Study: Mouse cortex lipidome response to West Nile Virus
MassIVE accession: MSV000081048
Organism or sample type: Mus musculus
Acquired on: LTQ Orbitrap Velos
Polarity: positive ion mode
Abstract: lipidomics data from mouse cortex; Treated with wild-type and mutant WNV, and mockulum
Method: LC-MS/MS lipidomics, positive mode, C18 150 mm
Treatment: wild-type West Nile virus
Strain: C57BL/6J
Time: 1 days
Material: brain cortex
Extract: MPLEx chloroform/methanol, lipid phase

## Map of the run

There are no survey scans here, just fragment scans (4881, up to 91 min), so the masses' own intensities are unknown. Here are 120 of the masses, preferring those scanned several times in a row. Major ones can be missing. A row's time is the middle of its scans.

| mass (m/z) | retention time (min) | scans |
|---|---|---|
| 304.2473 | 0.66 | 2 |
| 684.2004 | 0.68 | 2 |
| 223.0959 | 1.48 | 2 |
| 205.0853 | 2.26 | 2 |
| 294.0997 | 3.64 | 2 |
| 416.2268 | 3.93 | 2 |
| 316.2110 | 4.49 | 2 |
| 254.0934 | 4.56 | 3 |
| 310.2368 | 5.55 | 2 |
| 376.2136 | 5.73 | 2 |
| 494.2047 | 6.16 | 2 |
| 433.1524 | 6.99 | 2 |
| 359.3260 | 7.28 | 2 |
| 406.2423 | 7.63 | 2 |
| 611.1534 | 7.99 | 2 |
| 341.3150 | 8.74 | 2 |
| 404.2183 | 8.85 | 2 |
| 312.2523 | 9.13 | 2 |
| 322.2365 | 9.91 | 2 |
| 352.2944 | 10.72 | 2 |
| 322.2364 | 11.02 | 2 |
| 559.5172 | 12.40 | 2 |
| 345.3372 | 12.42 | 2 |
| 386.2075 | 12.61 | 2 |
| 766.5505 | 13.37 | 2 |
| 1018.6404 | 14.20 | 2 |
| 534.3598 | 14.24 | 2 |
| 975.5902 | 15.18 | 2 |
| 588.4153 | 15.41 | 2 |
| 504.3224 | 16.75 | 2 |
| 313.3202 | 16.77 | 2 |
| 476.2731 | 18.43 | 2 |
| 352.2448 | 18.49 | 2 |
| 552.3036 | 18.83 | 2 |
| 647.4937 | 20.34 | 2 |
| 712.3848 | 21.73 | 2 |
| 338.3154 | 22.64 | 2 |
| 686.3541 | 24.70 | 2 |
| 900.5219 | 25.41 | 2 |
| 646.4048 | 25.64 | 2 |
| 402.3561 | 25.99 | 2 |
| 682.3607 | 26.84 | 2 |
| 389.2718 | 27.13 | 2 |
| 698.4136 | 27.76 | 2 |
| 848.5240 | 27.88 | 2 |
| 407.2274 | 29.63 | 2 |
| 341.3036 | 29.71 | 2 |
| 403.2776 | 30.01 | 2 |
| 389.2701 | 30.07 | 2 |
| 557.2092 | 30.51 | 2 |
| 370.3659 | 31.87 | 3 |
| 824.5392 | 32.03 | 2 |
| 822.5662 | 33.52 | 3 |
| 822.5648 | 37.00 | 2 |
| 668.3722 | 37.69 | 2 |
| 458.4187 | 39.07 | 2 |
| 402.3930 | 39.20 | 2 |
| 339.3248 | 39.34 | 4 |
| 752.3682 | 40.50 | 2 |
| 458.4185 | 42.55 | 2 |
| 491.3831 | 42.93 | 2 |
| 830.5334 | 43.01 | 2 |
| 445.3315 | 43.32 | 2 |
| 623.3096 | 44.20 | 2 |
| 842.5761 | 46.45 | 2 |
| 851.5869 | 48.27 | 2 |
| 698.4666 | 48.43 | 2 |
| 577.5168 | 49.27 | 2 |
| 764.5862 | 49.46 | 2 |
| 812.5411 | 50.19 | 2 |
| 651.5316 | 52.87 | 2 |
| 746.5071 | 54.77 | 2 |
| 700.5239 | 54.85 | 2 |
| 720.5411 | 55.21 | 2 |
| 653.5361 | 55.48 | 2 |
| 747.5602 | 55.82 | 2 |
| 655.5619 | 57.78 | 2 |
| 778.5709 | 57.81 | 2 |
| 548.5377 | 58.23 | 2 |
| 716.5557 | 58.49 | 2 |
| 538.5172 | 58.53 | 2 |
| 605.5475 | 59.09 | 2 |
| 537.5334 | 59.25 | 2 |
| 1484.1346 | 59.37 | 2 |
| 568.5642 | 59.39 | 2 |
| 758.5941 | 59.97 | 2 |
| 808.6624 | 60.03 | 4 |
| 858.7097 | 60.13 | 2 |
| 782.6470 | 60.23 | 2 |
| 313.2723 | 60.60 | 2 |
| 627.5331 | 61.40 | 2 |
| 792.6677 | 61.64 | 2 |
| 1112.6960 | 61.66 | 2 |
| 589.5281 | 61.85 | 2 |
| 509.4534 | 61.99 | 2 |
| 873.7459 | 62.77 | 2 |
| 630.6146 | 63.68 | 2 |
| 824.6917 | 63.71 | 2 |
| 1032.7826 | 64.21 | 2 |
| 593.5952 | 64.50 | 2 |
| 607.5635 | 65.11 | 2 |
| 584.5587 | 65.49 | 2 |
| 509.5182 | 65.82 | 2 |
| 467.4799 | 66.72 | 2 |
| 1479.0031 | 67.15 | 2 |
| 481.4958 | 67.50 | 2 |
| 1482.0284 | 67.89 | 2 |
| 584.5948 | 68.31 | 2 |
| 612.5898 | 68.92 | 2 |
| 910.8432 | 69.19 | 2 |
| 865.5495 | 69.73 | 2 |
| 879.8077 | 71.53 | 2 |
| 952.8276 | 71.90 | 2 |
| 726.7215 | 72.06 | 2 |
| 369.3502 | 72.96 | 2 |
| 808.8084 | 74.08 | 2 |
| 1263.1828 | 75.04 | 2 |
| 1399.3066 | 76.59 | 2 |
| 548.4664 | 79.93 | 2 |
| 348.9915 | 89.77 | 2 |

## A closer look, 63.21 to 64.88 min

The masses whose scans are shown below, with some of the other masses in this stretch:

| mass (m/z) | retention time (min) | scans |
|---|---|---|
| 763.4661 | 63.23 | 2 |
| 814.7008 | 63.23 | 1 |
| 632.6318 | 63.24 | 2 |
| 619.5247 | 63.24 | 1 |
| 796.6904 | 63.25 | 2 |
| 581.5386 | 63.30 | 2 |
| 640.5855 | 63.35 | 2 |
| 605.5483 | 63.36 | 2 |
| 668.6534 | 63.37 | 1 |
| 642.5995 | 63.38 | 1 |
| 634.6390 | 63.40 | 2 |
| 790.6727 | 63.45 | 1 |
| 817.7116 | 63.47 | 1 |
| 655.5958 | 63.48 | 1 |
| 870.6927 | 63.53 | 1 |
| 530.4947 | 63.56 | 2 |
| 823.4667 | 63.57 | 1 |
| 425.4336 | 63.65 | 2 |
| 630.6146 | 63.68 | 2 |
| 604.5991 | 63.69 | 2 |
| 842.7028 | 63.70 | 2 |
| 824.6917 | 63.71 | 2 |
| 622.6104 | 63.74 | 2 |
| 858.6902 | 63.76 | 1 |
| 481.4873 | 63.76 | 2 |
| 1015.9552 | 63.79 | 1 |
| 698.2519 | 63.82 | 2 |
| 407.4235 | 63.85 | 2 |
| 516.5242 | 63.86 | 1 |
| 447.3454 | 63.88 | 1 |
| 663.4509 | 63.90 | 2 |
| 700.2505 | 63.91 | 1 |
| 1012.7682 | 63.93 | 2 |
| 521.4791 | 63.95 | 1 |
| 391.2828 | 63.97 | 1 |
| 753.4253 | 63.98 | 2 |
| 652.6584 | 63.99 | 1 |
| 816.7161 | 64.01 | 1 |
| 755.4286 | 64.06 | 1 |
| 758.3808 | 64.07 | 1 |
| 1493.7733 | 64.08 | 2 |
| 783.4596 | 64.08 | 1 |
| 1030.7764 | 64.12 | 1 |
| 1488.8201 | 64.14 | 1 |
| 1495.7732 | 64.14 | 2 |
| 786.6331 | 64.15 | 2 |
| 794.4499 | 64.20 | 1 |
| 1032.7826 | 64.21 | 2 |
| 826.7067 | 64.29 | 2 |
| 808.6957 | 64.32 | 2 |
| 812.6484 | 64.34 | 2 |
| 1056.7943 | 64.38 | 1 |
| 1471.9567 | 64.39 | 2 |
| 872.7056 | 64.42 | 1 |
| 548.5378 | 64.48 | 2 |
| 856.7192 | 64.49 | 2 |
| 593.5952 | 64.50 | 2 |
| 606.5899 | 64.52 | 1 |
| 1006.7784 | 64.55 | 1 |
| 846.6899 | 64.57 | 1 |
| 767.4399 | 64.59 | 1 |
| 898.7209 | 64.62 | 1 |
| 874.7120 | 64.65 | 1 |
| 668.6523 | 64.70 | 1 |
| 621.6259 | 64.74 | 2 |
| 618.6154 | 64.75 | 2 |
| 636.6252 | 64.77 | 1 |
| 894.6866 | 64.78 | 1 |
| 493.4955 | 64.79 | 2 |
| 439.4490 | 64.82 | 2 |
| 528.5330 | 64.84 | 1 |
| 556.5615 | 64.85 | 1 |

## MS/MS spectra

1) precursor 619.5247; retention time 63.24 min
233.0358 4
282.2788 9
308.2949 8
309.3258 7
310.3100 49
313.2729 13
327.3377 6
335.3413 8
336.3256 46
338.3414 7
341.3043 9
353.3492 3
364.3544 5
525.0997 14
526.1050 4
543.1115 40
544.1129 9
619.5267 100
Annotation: Best ion formula, uncertain: C37H72NaO5+. A better scan would help confirm this. Some main peaks are unassigned, so the spectrum may be mixed.

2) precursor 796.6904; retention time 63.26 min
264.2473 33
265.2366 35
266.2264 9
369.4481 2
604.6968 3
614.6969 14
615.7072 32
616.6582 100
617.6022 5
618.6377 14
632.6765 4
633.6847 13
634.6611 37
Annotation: Best ion formula, uncertain: C48H92NO7+. The selected precursor is its M+2 isotope peak.

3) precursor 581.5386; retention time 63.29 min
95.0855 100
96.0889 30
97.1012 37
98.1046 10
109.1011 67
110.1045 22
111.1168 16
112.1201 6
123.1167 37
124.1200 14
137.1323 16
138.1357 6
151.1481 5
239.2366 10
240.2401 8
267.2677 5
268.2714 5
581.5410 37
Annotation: Best ion formula, uncertain: C37H71O4+. The selected precursor is its M+2 isotope peak.

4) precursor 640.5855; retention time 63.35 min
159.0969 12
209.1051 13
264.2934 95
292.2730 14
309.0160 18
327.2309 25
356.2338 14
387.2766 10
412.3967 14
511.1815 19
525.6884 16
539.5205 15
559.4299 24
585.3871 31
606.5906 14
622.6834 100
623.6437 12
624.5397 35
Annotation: Best ion formula, uncertain: C39H78NO5+. Some main peaks are unassigned, so the spectrum may be mixed.

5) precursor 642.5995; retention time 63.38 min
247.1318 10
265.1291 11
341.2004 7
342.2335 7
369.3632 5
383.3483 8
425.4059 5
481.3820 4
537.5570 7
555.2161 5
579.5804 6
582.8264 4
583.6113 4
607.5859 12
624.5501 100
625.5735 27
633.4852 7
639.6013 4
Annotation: Best ion formula, uncertain: C39H80NO5+.

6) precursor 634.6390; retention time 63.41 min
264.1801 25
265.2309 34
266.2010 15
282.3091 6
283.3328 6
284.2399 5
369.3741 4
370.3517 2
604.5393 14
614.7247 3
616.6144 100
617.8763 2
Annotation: A weak lead: Cer 42:1;O2, C42H83NO3, [M+H-H2O]+. The selected precursor is its M+2 isotope peak.

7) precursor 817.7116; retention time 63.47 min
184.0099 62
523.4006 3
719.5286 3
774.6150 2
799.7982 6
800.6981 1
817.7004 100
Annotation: Best ion formula, uncertain: C47H98N2O6P+. A better scan would help confirm this.

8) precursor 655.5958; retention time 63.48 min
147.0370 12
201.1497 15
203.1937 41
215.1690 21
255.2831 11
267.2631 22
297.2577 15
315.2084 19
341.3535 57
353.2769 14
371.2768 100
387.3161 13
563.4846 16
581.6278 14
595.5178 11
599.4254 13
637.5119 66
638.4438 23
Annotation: Best ion formula, uncertain: C39H79N2O5+.

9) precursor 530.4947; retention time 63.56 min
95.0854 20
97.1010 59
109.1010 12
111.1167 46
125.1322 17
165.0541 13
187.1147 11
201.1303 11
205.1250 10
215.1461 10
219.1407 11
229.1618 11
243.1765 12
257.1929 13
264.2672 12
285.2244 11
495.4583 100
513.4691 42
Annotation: Losses from the precursor: NH3 to 513.4691, H2O + NH3 to 495.4583. Tentative formulas, best first: C32H68NO2S+ 0.62. The first would be C32H67NO2S as [M+H]+. Under C32H68NO2S+: fragments: 513.4691 C32H65O2S+, 495.4583 C32H63OS+, 285.2244 C17H33OS+, 264.2672 C18H34N+, 257.1929 C15H29OS+, 243.1765 C14H27OS+, 229.1618 C13H25OS+, 219.1407 C11H23O2S+, 215.1461 C12H23OS+, 205.1250 C10H21O2S+, 201.1303 C11H21OS+, 187.1147 C10H19OS+, 125.1322 C9H17+, 111.1167 C8H15+, 109.1010 C8H13+, 97.1010 C7H13+, 95.0854 C7H11+. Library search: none.

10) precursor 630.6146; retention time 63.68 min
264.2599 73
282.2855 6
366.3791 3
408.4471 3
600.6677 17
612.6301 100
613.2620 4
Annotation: Best ion formula, uncertain: C42H80NO2+. Some main peaks are unassigned, so the spectrum may be mixed.

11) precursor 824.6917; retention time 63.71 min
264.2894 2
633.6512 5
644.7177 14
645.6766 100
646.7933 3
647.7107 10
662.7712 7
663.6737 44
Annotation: Likely formula C49H93NO8 ([M+H]+, ion C49H94NO8+). A better scan would help confirm this.
Annotated peaks: 633.6512 C43H85O2+ (C6H9NO6 lost)

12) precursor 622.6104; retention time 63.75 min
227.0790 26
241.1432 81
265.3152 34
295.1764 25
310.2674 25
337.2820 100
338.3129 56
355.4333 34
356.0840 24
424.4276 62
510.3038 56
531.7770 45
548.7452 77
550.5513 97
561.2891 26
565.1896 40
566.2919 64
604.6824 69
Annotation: Best ion formula, uncertain: C40H80NO3+. A better scan would help confirm this. Some main peaks are unassigned, so the spectrum may be mixed.

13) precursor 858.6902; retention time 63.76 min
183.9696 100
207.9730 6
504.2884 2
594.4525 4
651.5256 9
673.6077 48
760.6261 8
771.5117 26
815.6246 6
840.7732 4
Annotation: Best ion formula, uncertain: C49H97NO8P+. A better scan would help confirm this. Some main peaks are unassigned, so the spectrum may be mixed.

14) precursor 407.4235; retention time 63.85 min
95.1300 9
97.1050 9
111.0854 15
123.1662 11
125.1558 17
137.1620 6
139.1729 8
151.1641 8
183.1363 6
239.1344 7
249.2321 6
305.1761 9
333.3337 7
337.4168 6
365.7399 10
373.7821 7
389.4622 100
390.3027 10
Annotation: Ion formula C28H55O+; adduct and structure open. A better scan would help confirm this. Some main peaks are unassigned, so the spectrum may be mixed.

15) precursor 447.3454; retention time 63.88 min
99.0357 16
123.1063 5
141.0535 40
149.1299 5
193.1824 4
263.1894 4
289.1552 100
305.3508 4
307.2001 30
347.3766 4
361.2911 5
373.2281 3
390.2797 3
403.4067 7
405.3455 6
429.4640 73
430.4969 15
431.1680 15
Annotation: Best ion formula, uncertain: C28H47O4+. A better scan would help confirm this. Some main peaks are unassigned, so the spectrum may be mixed.

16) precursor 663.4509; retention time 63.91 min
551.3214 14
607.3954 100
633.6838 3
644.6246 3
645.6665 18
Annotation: Best ion formula, uncertain: C42H64O4P+.

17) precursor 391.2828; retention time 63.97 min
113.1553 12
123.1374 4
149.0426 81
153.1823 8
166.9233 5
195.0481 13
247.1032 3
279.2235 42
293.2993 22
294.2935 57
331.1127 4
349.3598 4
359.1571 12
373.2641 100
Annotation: Best ion formula, uncertain: C24H39O4+. A better scan would help confirm this. Some main peaks are unassigned, so the spectrum may be mixed.

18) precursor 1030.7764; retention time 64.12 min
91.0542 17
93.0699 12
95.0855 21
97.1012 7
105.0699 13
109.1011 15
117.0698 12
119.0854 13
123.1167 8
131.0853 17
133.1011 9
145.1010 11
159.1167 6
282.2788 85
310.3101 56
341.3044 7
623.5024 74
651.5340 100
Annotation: Best ion formula, uncertain: C61H109NO9P+. A better scan would help confirm this.
Annotated peaks: 341.3044 C21H41O3+; 310.3101 C20H40NO+; 282.2788 C18H36NO+; 159.1167 C12H15+; 145.1010 C11H13+; 133.1011 C10H13+; 131.0853 C10H11+; 123.1167 C9H15+; 119.0854 C9H11+; 117.0698 C9H9+; 109.1011 C8H13+; 105.0699 C8H9+; 97.1012 C7H13+; 95.0855 C7H11+; 93.0699 C7H9+; 91.0542 C7H7+
Possible structures for C61H108NO9P [M+H]+ (probability): CCC=CCC=CCC=CCCCCCCCCCC(=O)OCC(COP(=O)(O)OCCNC(=O)CCCCCCCCCCCCCCC)OC(=O)CCCCCCCCCC=CCC=CCC=CCC (6%); CCC=CCC=CCC=CCC=CCC=CCC=CCCCCCCCCCCCCCCCCC(=O)OCC(COP(=O)(O)OCCNC(=O)CCCCCCCCCCCCCCC)OC(=O)CCC (3%); CCC=CCC=CCC=CCCCCCCCCCC(=O)OC(COC(=O)CCCCCCC=CCC=CCC=CCCCCC)COP(=O)(O)OCCNC(=O)CCCCCCCCCCCCCCC (3%); none of these (88%)

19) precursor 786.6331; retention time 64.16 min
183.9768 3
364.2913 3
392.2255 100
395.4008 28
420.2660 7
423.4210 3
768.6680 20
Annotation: Ion formula C45H89NO7P+; adduct and structure open. A better scan would help confirm this.

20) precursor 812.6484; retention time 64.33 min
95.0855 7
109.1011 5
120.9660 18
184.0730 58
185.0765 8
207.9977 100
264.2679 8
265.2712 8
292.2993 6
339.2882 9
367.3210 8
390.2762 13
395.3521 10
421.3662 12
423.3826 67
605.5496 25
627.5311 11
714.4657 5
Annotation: Ion formula C47H91NO7P+; adduct and structure open. Class: Glycerophospholipids.
Annotated peaks: 605.5496 C39H73O4+; 423.3826 C27H51O3+; 421.3662 C27H49O3+; 395.3521 C25H47O3+; 390.2762 C20H41NO4P+; 367.3210 C23H43O3+; 339.2882 C21H39O3+; 292.2993 C20H38N+; 264.2679 C18H34N+; 184.0730 C5H15NO4P+; 109.1011 C8H13+; 95.0855 C7H11+

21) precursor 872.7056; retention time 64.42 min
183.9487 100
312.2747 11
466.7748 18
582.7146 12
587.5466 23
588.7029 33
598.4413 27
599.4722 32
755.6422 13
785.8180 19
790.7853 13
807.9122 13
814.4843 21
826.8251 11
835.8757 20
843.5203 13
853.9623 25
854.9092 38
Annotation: Best ion formula, uncertain: C50H99NO8P+. A better scan would help confirm this.

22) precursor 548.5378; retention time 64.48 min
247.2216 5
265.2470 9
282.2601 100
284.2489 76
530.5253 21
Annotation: Ion formula C36H70NO2+; adduct and structure open. A better scan would help confirm this. Some main peaks are unassigned, so the spectrum may be mixed.

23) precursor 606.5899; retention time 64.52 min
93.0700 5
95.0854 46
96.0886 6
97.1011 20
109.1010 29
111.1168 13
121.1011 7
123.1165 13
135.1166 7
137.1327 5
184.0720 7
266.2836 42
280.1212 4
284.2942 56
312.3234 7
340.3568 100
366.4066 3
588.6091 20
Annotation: Small ions: 135.1166 C10H15+, 123.1165 C9H15+, 121.1011 C9H13+, 111.1168 C8H15+, 109.1010 C8H13+, 97.1011 C7H13+, 95.0854 C7H11+, 93.0700 C7H9+. No confident formula. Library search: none.

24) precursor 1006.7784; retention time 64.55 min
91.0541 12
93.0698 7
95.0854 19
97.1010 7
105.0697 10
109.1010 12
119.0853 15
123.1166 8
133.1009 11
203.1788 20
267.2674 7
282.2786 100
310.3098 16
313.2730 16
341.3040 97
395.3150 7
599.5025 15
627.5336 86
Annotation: Best ion formula, uncertain: C59H109NO9P+.
Annotated peaks: 627.5336 C41H71O4+; 599.5025 C39H67O4+; 395.3150 C24H43O4+; 341.3040 C21H41O3+; 313.2730 C19H37O3+; 310.3098 C20H40NO+; 282.2786 C18H36NO+; 267.2674 C18H35O+; 203.1788 C15H23+; 133.1009 C10H13+; 123.1166 C9H15+; 119.0853 C9H11+; 109.1010 C8H13+; 105.0697 C8H9+; 97.1010 C7H13+; 95.0854 C7H11+; 93.0698 C7H9+; 91.0541 C7H7+
Possible structures for C59H108NO9P [M+H]+ (probability): CCCCCC=CCC=CCC=CCC=CCCCC(=O)OC(COC(=O)CCCCCCCCCCCCCCCCC)COP(=O)(O)OCCNC(=O)CCCCCCCCCCCCCCC (25%); CCCCCC=CCC=CCC=CCC=CCCCC(=O)OCC(COP(=O)(O)OCCNC(=O)CCCCCCCCCCCCCCC)OC(=O)CCCCCCCCCCCCCCCCC (20%); none of these (55%)

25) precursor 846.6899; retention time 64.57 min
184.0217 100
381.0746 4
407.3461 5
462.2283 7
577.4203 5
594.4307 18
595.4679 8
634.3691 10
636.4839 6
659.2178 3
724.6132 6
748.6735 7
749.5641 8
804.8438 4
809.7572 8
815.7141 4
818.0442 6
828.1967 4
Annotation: Best ion formula, uncertain: C48H97NO8P+. A better scan would help confirm this.

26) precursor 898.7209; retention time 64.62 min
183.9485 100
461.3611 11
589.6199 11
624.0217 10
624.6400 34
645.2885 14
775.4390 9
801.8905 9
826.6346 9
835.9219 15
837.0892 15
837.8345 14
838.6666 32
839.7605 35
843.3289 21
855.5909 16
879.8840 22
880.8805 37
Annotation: Best ion formula, uncertain: C52H101NO8P+. A better scan would help confirm this.

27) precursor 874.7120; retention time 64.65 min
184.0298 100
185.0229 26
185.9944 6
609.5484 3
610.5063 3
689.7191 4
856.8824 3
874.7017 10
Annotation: Best ion formula, uncertain: C50H99NO8P+. The selected precursor is its M+2 isotope peak.

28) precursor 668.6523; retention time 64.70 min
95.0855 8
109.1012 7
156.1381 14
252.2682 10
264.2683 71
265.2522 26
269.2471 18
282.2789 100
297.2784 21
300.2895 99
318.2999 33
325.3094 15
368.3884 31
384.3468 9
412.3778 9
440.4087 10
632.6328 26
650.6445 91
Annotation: Probably Cer 42:0;O3, C42H85NO4, as [M+H]+.
Annotated peaks: 650.6445 C42H84NO3+ (H2O lost); 632.6328 C42H82NO2+ (2 H2O lost); 440.4087 C27H54NO3+; 412.3778 C25H50NO3+; 384.3468 C23H46NO3+; 368.3884 C24H50NO+; 325.3094 C21H41O2+; 318.2999 C18H40NO3+; 300.2895 C18H38NO2+; 297.2784 C19H37O2+; 282.2789 C18H36NO+; 269.2471 C17H33O2+; 265.2522 C18H33O+; 264.2683 C18H34N+; 252.2682 C17H34N+; 156.1381 C9H18NO+; 109.1012 C8H13+; 95.0855 C7H11+

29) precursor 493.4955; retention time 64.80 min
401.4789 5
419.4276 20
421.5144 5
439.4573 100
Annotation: Best ion formula, uncertain: C33H65O2+. Another ion of the same compound would help confirm this.

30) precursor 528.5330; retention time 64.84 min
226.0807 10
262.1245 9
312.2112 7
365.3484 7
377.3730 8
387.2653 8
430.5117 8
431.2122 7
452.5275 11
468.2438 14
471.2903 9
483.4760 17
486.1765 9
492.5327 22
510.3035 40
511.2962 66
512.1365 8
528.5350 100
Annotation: Best ion formula, uncertain: C33H70NO3+. A better scan would help confirm this.

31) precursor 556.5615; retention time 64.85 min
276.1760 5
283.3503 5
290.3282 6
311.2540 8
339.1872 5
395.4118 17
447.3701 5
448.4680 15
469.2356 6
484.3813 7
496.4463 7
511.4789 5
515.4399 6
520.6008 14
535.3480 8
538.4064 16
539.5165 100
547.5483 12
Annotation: Best ion formula, uncertain: C35H74NO3+. A better scan would help confirm this. Some main peaks are unassigned, so the spectrum may be mixed.

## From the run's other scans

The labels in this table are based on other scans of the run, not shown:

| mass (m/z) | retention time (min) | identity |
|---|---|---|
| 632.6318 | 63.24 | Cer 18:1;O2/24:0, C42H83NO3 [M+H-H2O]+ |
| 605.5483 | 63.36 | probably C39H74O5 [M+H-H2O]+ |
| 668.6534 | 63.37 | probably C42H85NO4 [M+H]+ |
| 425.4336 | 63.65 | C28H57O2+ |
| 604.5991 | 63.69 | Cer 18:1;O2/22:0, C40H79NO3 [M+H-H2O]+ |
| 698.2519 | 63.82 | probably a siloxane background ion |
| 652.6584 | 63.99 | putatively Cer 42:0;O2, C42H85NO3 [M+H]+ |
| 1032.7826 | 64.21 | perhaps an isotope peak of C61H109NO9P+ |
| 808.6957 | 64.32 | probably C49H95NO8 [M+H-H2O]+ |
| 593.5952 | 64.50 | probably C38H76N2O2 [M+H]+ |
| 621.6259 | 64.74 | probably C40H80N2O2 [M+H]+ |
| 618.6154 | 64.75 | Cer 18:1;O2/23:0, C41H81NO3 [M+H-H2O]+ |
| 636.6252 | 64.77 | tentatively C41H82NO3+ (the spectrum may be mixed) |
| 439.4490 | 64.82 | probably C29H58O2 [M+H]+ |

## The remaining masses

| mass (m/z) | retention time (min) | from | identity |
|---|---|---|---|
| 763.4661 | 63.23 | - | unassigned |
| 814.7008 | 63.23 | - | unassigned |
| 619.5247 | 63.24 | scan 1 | tentatively C37H72NaO5+ (the spectrum may be mixed) |
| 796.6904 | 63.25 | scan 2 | perhaps an isotope peak of C48H92NO7+ |
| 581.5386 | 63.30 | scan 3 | perhaps an isotope peak of C37H71O4+ |
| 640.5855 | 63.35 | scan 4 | tentatively C39H78NO5+ (the spectrum may be mixed) |
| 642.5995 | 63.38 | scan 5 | tentatively C39H80NO5+ |
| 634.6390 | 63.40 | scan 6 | perhaps an isotope peak of C42H82NO2+ |
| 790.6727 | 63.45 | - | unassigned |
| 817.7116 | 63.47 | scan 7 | tentatively C47H98N2O6P+ |
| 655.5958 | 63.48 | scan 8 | tentatively C39H79N2O5+ |
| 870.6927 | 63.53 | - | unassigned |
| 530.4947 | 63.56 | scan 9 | unassigned |
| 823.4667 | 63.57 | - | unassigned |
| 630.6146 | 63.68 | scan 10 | tentatively C42H80NO2+ (the spectrum may be mixed) |
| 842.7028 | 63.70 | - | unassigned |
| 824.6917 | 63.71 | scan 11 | probably C49H93NO8 [M+H]+ |
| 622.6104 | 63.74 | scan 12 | tentatively C40H80NO3+ (the spectrum may be mixed) |
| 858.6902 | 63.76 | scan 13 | tentatively C49H97NO8P+ (the spectrum may be mixed) |
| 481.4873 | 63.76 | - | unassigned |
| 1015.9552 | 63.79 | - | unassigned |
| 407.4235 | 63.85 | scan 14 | probably C28H55O+ (the spectrum may be mixed) |
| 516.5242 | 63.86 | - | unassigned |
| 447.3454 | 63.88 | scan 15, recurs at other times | tentatively C28H47O4+ (the spectrum may be mixed) (perhaps background, or a peak's tail) |
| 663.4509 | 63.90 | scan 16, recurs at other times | tentatively C42H64O4P+ (perhaps background, or a peak's tail) |
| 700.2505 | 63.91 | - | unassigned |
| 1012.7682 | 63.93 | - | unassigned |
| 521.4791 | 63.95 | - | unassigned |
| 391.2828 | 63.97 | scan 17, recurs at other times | tentatively C24H39O4+ (the spectrum may be mixed) (perhaps background, or a peak's tail) |
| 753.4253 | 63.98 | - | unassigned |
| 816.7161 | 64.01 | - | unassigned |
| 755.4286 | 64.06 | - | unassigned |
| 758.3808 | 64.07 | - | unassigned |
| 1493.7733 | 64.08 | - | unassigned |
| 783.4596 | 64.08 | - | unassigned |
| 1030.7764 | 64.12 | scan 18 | tentatively C61H109NO9P+ |
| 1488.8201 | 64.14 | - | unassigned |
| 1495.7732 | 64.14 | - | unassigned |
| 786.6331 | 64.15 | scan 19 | probably C45H89NO7P+ |
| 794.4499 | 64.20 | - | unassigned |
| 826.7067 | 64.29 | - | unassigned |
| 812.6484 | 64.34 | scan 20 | C47H91NO7P+ |
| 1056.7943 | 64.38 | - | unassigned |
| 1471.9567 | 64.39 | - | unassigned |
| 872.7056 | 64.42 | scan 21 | tentatively C50H99NO8P+ |
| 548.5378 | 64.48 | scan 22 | probably C36H70NO2+ (the spectrum may be mixed) |
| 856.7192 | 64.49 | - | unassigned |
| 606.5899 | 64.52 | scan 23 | unassigned |
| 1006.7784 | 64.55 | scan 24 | tentatively C59H109NO9P+ |
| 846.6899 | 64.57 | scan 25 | tentatively C48H97NO8P+ |
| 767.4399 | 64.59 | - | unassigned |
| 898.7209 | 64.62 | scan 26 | tentatively C52H101NO8P+ |
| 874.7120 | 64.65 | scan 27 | perhaps an isotope peak of C50H99NO8P+ |
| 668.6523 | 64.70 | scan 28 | likely Cer 42:0;O3, C42H85NO4 [M+H]+ |
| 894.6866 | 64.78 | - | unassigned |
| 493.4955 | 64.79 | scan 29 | tentatively C33H65O2+ |
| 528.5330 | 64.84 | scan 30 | tentatively C33H70NO3+ |
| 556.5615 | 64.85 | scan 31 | tentatively C35H74NO3+ (the spectrum may be mixed) |